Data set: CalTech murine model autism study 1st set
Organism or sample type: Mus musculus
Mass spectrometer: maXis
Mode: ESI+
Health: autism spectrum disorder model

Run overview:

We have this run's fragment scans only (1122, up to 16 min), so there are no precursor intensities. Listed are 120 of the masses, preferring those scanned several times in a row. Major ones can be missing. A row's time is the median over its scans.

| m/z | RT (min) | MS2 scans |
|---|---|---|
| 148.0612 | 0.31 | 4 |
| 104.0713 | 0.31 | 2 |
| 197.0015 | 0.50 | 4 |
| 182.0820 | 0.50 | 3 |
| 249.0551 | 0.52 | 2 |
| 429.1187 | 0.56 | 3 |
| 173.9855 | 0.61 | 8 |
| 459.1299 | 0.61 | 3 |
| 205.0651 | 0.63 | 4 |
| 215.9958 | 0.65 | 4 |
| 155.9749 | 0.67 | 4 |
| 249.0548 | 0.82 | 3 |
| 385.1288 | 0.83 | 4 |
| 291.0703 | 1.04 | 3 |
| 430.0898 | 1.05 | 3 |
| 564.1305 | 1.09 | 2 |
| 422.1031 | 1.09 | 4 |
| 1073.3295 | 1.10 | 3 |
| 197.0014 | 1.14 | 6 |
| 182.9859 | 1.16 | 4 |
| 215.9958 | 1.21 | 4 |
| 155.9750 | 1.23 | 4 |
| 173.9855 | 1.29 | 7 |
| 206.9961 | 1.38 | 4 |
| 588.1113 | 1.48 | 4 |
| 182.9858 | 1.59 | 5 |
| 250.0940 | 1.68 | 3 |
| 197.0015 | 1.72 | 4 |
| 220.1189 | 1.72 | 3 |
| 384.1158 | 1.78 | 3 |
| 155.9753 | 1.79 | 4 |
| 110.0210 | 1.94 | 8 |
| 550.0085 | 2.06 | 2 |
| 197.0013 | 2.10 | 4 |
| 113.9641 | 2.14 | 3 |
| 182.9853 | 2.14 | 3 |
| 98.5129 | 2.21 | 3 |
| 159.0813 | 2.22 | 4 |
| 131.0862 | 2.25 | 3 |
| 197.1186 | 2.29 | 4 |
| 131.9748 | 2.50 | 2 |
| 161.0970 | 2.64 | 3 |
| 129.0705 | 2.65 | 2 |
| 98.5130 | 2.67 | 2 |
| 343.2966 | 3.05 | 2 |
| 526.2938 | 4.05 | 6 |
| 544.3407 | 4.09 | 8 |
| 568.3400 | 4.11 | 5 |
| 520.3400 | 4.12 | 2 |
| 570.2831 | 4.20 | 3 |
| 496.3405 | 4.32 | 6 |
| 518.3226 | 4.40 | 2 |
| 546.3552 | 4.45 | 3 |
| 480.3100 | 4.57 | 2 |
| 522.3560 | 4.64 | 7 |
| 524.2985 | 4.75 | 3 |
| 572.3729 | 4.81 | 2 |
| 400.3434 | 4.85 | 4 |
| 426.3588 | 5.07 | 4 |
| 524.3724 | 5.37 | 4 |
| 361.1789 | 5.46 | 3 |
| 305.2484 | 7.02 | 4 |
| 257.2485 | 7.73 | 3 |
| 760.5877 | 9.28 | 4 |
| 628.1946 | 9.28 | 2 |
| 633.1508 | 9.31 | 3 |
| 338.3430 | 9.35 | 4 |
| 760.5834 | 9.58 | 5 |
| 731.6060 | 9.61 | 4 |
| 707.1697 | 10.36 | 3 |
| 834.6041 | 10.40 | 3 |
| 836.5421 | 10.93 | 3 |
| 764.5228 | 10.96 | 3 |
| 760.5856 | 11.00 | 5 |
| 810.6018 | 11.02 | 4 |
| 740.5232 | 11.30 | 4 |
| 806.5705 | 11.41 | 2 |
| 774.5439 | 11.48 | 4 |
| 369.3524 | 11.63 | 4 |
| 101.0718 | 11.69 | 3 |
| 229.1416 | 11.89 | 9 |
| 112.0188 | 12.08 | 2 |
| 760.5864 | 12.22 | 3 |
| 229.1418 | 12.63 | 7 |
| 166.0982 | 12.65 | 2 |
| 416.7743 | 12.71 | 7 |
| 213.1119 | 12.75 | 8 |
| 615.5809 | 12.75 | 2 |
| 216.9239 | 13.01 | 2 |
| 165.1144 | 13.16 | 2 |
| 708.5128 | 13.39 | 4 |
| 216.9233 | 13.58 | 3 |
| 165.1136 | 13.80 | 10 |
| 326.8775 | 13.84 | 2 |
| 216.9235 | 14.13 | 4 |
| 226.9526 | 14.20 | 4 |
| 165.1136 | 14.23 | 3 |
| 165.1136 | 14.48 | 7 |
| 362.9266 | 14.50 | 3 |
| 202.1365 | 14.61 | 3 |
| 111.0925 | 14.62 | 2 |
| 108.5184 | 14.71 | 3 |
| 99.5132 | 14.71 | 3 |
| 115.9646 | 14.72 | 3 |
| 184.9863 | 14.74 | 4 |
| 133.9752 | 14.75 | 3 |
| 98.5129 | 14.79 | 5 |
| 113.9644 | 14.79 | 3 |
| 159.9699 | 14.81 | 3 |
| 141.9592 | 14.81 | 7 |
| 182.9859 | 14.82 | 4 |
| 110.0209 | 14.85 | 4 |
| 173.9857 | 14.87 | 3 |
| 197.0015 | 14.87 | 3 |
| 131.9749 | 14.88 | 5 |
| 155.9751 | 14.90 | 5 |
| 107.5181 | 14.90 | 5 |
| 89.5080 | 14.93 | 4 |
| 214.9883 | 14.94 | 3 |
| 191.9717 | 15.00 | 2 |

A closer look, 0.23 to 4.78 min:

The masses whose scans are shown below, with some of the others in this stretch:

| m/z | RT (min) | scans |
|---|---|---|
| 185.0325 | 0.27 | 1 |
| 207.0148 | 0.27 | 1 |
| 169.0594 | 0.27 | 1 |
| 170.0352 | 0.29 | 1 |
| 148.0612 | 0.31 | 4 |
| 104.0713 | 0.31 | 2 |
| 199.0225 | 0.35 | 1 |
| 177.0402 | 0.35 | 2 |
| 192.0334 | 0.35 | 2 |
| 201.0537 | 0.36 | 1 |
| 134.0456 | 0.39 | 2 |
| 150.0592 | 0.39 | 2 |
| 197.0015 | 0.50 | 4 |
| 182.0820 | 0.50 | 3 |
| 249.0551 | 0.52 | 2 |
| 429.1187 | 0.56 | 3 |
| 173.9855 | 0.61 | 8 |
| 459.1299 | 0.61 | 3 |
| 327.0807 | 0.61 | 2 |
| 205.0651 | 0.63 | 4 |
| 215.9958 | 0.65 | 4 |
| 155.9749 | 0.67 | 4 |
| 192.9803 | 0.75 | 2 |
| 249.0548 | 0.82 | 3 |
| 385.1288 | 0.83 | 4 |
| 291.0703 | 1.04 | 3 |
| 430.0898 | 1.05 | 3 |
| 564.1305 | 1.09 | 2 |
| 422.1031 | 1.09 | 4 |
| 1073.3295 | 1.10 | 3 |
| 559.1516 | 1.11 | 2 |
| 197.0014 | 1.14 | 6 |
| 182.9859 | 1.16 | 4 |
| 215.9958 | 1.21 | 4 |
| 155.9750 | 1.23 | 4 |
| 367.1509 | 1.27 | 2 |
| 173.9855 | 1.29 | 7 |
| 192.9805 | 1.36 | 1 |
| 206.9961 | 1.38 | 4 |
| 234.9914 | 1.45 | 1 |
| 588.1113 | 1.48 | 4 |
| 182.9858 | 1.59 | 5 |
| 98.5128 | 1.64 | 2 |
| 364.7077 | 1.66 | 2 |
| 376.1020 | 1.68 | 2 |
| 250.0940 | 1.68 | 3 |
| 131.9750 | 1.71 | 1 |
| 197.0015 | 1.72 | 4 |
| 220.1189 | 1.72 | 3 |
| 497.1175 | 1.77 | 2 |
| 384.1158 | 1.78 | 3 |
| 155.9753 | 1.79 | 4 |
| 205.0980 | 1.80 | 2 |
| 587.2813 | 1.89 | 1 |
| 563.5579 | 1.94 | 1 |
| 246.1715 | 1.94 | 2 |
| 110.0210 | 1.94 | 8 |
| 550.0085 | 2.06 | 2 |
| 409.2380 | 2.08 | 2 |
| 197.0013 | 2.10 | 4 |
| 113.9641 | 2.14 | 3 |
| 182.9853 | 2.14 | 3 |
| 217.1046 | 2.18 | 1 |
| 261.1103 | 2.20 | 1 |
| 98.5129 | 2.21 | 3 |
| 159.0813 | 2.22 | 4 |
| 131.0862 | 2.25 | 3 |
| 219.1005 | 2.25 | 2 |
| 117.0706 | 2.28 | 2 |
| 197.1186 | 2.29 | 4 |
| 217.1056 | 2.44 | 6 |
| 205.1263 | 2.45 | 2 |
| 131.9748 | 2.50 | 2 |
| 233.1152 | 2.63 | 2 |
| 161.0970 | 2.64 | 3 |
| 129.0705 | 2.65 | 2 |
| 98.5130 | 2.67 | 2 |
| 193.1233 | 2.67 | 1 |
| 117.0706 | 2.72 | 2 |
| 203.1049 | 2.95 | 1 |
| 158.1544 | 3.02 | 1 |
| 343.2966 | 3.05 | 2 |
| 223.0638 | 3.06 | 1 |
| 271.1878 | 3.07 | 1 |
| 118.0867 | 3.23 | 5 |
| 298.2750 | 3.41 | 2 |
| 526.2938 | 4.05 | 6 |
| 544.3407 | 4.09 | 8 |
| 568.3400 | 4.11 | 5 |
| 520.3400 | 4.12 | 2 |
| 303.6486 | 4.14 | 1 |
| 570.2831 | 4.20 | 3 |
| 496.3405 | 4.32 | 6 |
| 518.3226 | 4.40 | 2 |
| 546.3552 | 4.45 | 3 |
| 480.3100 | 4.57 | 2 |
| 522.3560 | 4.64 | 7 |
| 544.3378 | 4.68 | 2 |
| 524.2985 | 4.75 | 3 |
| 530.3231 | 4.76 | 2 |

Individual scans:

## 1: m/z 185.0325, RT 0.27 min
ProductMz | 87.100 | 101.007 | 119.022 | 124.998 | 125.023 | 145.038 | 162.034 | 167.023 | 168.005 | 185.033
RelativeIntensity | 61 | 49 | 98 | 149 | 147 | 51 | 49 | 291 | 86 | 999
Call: Ion formula probably C5H10KN2O3+. Another ion of the same compound would help confirm this.

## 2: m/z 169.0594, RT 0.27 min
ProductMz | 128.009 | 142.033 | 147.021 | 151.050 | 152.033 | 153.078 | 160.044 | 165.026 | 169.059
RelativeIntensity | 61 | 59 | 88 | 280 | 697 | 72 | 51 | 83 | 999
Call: Ion formula probably C5H10N2NaO3+. Another ion of the same compound would help confirm this.

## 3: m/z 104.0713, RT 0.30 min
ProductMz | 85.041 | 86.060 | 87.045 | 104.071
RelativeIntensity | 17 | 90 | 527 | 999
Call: Composition C4H10NO2+; not identified further.
Possible structures (probability): 14% gamma-Butyrolactone, O=C1CCCO1 as [M+NH4]+ | 10% gamma-Aminobutyric acid, NCCCC(=O)O as [M+H]+ | 8% HBA, CC(O)CC(N)=O as [M+H]+ | 68% something else
Assigned peaks: 104.071 = C4H10NO2+ (precursor) | 87.045 = C4H7O2+ (NH3 lost) | 86.060 = C4H8NO+ (H2O lost)

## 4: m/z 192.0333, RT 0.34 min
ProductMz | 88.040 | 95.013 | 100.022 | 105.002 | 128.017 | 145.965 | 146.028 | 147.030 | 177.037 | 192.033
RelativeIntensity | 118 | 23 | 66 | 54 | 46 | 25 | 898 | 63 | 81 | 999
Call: Likely formula C6H9NO4S ([M+H]+, ion C6H10NO4S+). A better scan would help confirm this.
Assigned peaks: 192.033 = C6H10NO4S+ (precursor) | 146.028 = C5H8NO2S+ (CH2O2 lost) | 128.017 = C5H6NOS+ (CH2O2 + H2O lost) | 100.022 = C4H6NS+ (C2H4O4 lost)

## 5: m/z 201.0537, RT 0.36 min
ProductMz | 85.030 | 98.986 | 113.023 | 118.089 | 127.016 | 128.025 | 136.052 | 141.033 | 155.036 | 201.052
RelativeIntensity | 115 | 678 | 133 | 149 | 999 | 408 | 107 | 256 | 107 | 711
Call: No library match. No confident formula. Losses from the precursor: C2H4O2 to 141.033. Low-mass fragments fit 113.023 C5H5O3+.

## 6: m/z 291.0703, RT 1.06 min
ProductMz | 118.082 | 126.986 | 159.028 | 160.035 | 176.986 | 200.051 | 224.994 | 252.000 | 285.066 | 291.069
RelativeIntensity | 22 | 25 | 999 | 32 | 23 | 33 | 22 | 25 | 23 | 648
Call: [M+Na]+ of C10H12N4O5, probably Inosine, O=c1nc[nH]c2c1ncn2C1OC(CO)C(O)C1O.
Possible structures for C10H12N4O5 [M+Na]+ (probability): 72% Inosine, O=c1nc[nH]c2c1ncn2C1OC(CO)C(O)C1O | 4% Allopurinol riboside, OCC1OC(n2ncc3c(O)ncnc32)C(O)C1O | 24% something else

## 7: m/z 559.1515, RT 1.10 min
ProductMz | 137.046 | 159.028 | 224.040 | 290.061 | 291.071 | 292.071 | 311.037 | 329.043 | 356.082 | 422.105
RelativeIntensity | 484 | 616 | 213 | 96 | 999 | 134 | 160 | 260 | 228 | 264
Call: Comes out with scan 6, and together they fit one molecule, C10H12N4O5, as [M+Na]+ there and [2M+Na]+ here. That would make the ion C20H24N8NaO10+.
Assigned peaks: 137.046 = C5H5N4O+

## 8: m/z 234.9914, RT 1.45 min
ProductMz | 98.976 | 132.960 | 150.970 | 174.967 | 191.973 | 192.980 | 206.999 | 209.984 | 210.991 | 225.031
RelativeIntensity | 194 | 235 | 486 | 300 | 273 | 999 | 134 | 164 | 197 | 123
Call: Likely formula C9H8Cl2O3 ([M+H]+, ion C9H9Cl2O3+).
Assigned peaks: 192.980 = C7H7Cl2O2+ (C2H2O lost) | 191.973 = C7H6Cl2O2+• | 150.970 = C5H5Cl2O+ (C4H4O2 lost) | 132.960 = C5H3Cl2+ | 98.976 = C2H5Cl2+

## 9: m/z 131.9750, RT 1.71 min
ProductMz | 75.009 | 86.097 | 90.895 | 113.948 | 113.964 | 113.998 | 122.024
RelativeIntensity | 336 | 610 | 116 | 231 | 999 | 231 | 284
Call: Ion formula probably C3H2NO3S+.

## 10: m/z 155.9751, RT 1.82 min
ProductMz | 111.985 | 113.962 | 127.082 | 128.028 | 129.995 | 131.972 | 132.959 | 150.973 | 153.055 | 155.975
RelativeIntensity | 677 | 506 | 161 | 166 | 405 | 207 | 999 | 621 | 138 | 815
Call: Likely inorganic or metal-containing ion.

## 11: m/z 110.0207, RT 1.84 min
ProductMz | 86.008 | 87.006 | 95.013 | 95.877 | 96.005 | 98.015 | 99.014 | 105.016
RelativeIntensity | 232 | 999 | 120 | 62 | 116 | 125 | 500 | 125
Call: Likely inorganic or metal-containing ion. A better scan would help confirm this.

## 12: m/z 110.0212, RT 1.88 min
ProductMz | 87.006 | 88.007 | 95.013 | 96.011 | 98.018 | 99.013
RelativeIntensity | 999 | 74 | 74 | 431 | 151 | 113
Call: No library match. No confident formula.

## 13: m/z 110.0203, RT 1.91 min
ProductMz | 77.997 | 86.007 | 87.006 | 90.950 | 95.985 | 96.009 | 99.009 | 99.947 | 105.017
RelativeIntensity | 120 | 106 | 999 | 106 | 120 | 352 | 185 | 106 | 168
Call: Likely inorganic or metal-containing ion. A better scan would help confirm this.

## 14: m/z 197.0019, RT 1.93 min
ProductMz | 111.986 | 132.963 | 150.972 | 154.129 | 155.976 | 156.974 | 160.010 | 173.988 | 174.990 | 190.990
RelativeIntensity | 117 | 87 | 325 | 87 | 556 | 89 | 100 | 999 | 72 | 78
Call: Likely inorganic or metal-containing ion.

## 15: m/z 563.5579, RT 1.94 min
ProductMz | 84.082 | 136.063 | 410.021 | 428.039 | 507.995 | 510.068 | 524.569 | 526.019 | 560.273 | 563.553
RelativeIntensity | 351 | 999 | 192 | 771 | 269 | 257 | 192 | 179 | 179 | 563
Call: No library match. No confident formula. Low-mass fragments fit 84.082 C5H10N+. Commonly read as 84.082 (lysine or pipecolate immonium), though other structures fit.

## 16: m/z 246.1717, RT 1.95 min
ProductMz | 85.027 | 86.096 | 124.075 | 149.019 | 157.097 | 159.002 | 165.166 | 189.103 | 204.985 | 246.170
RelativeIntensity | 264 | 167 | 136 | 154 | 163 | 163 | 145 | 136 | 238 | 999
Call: Ion formula probably C12H24NO4+. A better scan would help confirm this.

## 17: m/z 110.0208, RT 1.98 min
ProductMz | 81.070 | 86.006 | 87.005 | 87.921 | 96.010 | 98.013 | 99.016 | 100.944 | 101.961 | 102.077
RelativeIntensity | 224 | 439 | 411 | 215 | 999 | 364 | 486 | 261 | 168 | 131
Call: Likely inorganic or metal-containing ion. A better scan would help confirm this.

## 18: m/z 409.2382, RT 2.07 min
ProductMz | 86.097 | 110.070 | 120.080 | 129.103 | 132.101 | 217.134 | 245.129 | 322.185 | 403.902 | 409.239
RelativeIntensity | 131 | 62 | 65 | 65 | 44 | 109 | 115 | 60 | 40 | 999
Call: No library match. No confident formula. Low-mass fragments fit 129.103 C6H13N2O+, 120.080 C8H10N+, 86.097 C5H12N+. Commonly read as 120.080 (phenylalanine immonium), 86.097 (leucine or isoleucine immonium), though other structures fit.

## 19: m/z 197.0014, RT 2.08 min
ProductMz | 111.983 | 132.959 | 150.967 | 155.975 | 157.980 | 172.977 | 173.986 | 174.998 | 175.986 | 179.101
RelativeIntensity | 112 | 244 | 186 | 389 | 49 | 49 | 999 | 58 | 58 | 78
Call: Likely inorganic or metal-containing ion.

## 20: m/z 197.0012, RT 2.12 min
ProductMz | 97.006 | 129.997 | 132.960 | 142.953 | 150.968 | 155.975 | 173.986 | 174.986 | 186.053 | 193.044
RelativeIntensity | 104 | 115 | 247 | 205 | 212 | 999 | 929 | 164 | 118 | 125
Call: Likely inorganic or metal-containing ion.

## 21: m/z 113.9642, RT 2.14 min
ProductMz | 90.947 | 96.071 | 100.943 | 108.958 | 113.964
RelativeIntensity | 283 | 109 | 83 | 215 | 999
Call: Reads as iron adduct ion (FeC2H4NO+). A better scan would help confirm this.

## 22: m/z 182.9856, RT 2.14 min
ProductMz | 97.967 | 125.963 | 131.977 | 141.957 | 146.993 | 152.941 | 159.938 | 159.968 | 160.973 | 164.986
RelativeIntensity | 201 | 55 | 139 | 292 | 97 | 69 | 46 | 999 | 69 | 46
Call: Likely inorganic or metal-containing ion.

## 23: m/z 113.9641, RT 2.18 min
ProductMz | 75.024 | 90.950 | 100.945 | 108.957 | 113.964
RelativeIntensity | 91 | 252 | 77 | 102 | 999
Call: Reads as iron adduct ion (FeC2H4NO+). A better scan would help confirm this.

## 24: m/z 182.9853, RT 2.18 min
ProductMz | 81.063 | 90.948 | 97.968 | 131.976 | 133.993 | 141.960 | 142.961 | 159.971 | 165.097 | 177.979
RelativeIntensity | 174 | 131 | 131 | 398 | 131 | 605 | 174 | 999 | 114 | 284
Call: Likely inorganic or metal-containing ion.

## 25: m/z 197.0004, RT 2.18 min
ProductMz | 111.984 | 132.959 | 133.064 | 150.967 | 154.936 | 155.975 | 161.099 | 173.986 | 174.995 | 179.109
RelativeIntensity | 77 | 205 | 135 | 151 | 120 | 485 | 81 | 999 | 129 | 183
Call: Likely inorganic or metal-containing ion.

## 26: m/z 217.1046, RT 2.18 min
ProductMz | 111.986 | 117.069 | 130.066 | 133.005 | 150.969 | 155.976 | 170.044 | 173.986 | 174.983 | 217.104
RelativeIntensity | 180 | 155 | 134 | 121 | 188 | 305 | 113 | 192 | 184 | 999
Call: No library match. No confident formula. Low-mass fragments fit 117.069 C9H9+.

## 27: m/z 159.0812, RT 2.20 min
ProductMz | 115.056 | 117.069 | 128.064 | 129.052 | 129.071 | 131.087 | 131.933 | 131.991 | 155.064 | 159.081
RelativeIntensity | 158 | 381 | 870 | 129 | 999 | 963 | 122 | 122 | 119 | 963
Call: Composition C11H11O+; not identified further. A better scan would help confirm this.

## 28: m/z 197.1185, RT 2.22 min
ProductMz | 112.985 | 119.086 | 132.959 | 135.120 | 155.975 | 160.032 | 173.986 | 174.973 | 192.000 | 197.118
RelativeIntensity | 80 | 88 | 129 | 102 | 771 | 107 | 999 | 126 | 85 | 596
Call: Composition C11H17O3+; not identified further. A better scan would help confirm this. Much of the strong signal is not assigned to this ion.

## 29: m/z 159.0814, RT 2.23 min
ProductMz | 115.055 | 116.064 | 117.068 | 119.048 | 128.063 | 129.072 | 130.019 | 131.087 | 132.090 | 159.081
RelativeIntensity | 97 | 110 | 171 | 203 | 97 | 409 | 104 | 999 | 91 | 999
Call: Ion formula probably C11H11O+. A better scan would help confirm this.

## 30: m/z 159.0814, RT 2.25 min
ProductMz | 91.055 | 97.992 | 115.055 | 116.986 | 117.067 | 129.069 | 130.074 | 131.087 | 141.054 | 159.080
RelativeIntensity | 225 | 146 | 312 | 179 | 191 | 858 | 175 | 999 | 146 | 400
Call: Ion formula probably C11H11O+. A better scan would help confirm this.

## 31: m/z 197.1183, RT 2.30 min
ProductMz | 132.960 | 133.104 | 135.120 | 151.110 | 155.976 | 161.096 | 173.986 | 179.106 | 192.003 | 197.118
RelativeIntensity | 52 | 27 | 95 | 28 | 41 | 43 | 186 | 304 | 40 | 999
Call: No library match. No confident formula. Losses from the precursor: 2 H2O to 161.096.

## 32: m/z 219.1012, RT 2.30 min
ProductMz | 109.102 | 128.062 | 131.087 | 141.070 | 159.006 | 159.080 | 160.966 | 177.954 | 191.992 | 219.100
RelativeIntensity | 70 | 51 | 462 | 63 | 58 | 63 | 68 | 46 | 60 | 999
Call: Composition C13H15O3+; not identified further. A better scan would help confirm this.

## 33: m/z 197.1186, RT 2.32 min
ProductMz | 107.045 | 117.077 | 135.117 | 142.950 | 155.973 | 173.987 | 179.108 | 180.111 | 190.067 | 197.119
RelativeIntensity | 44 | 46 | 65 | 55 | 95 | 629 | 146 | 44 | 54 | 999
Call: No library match. No confident formula. Losses from the precursor: H2O to 179.108. Low-mass fragments fit 135.117 C10H15+.

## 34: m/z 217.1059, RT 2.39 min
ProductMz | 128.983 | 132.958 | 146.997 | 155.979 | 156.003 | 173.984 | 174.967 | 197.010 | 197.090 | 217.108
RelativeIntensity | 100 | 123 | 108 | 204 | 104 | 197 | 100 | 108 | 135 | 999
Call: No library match. No confident formula.

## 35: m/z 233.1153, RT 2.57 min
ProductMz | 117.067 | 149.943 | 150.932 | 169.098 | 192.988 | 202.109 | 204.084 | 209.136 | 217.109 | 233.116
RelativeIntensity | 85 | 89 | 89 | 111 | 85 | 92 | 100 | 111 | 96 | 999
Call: Ion formula probably C14H17O3+. A better scan would help confirm this.

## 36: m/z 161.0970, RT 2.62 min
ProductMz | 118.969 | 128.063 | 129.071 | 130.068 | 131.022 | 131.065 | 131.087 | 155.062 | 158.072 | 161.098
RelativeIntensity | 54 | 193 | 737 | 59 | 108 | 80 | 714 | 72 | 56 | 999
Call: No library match. No confident formula. Losses from the precursor: CH2O to 131.087, CH4O to 129.071.

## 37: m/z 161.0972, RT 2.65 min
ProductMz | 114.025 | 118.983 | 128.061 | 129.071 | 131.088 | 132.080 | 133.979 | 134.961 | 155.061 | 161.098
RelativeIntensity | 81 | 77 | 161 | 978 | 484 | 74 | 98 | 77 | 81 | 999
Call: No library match. No confident formula. Losses from the precursor: CH2O to 131.088, CH4O to 129.071.

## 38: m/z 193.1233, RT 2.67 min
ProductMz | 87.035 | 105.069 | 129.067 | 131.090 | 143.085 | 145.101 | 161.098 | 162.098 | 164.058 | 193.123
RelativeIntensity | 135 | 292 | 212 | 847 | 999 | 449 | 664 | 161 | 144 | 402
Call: Composition C12H17O2+; not identified further. A better scan would help confirm this.

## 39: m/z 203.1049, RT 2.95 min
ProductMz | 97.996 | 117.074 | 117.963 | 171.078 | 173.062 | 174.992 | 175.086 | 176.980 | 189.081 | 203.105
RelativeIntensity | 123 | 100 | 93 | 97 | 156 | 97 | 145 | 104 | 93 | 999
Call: Ion formula probably C11H16NaO2+. Another ion of the same compound would help confirm this.

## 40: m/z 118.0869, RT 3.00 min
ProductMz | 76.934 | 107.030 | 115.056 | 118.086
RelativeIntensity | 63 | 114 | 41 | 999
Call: Ion formula probably C5H12NO2+. A better scan would help confirm this.

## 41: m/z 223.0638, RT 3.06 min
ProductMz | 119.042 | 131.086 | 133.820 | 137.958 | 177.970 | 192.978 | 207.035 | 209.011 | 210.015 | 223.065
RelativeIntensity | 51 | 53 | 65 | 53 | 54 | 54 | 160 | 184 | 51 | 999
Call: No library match. No confident formula. Low-mass fragments fit 131.086 C10H11+.

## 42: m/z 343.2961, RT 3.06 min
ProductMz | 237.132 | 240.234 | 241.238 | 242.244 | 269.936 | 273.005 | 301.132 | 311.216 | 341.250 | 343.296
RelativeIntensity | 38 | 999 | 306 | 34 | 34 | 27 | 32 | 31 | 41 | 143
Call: Ion formula probably C19H39N2O3+.

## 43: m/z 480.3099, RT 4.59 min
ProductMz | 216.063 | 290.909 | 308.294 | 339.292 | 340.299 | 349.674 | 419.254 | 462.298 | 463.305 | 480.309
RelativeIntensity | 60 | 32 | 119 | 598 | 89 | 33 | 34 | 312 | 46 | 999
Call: Composition C23H47NO7P+; not identified further. A better scan would help confirm this.

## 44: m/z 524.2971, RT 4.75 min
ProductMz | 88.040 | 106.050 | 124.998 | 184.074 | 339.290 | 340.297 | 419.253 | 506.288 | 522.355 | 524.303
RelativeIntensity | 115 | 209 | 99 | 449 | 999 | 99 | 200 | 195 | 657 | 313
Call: Likely formula C24H46NO9P ([M+H]+, ion C24H47NO9P+).
Assigned peaks: 524.303 = C24H47NO9P+ (precursor) | 506.288 = C24H45NO8P+ (H2O lost) | 419.253 = C21H40O6P+ | 339.290 = C21H39O3+ | 184.074 = C5H15NO4P+ | 106.050 = C3H8NO3+

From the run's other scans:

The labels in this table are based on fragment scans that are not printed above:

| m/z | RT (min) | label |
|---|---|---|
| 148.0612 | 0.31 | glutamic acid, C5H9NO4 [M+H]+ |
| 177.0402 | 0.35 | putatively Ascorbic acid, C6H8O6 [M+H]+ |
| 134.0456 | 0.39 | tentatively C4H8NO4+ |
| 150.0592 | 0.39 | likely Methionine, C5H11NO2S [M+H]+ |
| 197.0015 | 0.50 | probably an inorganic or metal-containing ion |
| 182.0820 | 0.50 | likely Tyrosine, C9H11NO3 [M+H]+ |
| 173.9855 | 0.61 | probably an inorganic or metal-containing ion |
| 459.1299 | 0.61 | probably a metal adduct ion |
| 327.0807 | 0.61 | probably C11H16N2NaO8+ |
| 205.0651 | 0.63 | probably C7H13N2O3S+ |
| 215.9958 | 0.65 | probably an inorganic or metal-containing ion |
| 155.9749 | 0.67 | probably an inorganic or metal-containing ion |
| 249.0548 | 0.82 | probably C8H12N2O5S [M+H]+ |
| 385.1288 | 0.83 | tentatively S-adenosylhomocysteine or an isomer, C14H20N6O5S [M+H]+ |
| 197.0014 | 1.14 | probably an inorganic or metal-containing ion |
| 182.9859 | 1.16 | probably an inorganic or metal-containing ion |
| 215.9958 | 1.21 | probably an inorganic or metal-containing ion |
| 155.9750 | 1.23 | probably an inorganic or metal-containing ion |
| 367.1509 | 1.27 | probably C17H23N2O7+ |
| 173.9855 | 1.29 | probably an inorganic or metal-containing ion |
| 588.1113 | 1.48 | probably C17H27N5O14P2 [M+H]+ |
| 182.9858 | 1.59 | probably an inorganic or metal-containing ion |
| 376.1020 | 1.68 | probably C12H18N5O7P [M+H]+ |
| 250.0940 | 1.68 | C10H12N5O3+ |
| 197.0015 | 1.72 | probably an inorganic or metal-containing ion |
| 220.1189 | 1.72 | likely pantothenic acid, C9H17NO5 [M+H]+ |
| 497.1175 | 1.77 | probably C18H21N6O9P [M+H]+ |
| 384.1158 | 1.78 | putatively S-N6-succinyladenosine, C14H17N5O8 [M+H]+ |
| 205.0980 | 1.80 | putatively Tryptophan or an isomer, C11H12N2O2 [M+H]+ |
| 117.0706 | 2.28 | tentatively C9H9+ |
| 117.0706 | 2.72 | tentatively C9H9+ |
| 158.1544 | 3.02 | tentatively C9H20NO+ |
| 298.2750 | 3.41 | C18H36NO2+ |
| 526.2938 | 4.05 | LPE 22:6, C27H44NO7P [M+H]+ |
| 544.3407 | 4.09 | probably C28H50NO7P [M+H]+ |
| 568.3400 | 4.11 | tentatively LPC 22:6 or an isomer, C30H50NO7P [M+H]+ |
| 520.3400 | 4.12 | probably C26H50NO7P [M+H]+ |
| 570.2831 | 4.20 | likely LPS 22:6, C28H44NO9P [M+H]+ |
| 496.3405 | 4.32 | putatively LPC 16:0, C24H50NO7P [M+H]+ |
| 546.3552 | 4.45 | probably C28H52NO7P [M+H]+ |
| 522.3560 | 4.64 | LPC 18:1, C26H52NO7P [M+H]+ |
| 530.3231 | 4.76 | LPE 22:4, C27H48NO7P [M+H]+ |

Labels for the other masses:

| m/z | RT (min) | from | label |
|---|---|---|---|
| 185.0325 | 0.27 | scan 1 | tentatively C5H10KN2O3+ |
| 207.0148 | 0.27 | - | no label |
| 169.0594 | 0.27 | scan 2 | tentatively C5H10N2NaO3+ |
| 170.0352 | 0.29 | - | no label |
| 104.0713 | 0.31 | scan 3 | C4H10NO2+ |
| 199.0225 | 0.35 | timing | probably [M+Na]+ of the molecule that gives 177.0402 (putatively Ascorbic acid) |
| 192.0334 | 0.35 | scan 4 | probably C6H9NO4S [M+H]+ |
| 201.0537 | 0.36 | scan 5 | no label |
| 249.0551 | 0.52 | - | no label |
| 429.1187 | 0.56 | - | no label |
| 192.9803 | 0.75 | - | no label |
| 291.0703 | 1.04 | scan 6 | likely Inosine, C10H12N4O5 [M+Na]+ |
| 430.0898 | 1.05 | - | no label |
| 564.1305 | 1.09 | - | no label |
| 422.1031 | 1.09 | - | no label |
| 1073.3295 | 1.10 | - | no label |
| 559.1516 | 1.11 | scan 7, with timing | probably [2M+Na]+ of the molecule that gives 291.0703 (likely Inosine) |
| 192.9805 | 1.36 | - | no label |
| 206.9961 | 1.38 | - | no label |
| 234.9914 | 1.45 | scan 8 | probably C9H8Cl2O3 [M+H]+ |
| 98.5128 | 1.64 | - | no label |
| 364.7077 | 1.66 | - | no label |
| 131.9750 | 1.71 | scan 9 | tentatively C3H2NO3S+ |
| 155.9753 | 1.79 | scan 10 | probably an inorganic or metal-containing ion |
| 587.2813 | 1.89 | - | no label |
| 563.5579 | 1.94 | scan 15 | no label |
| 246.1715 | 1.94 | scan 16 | tentatively C12H24NO4+ |
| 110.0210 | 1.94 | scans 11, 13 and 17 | probably an inorganic or metal-containing ion |
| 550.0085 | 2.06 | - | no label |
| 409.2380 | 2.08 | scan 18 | no label |
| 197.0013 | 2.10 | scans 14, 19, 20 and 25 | probably an inorganic or metal-containing ion |
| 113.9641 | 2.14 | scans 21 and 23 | probably an iron adduct ion |
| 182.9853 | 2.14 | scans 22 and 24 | probably an inorganic or metal-containing ion |
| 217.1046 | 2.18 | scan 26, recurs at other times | no label (perhaps background, or a peak's tail) |
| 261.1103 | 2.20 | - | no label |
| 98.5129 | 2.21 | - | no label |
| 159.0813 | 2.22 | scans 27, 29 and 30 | probably C11H11O+ |
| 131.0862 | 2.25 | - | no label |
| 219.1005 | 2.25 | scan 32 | probably C13H15O3+ |
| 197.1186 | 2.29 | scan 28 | probably C11H17O3+ (the spectrum may be mixed) |
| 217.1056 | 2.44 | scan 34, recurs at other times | no label (perhaps background, or a peak's tail) |
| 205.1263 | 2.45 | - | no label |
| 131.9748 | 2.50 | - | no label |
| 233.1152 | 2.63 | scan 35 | tentatively C14H17O3+ |
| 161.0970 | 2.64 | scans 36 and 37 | no label |
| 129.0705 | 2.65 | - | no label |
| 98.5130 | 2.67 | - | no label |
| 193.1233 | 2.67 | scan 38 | probably C12H17O2+ |
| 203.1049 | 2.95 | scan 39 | tentatively C11H16NaO2+ |
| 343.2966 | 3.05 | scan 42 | tentatively C19H39N2O3+ |
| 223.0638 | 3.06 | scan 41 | no label |
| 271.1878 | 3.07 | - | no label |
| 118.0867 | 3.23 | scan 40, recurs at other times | tentatively C5H12NO2+ (perhaps background, or a peak's tail) |
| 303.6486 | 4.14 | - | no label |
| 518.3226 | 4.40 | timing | probably [M+Na]+ of the molecule that gives 496.3405 (putatively LPC 16:0) |
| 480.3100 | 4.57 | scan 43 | probably C23H47NO7P+ |
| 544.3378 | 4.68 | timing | probably [M+Na]+ of the molecule that gives 522.3560 (LPC 18:1) |
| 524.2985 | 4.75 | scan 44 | probably C24H46NO9P [M+H]+ |

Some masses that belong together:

- At 0.35 min, 2 masses probably come from one molecule, putatively Ascorbic acid (C6H8O6): 177.0402 [M+H]+ and 199.0225 [M+Na]+.
- At 1.04 min, 2 masses probably come from one molecule, likely Inosine (C10H12N4O5): 291.0703 [M+Na]+ and 559.1516 [2M+Na]+.
- At 4.32 min, 2 masses probably come from one molecule, putatively LPC 16:0 (C24H50NO7P): 496.3405 [M+H]+ and 518.3226 [M+Na]+.
- At 4.64 min, 2 masses probably come from one molecule, LPC 18:1 (C26H52NO7P): 522.3560 [M+H]+ and 544.3378 [M+Na]+.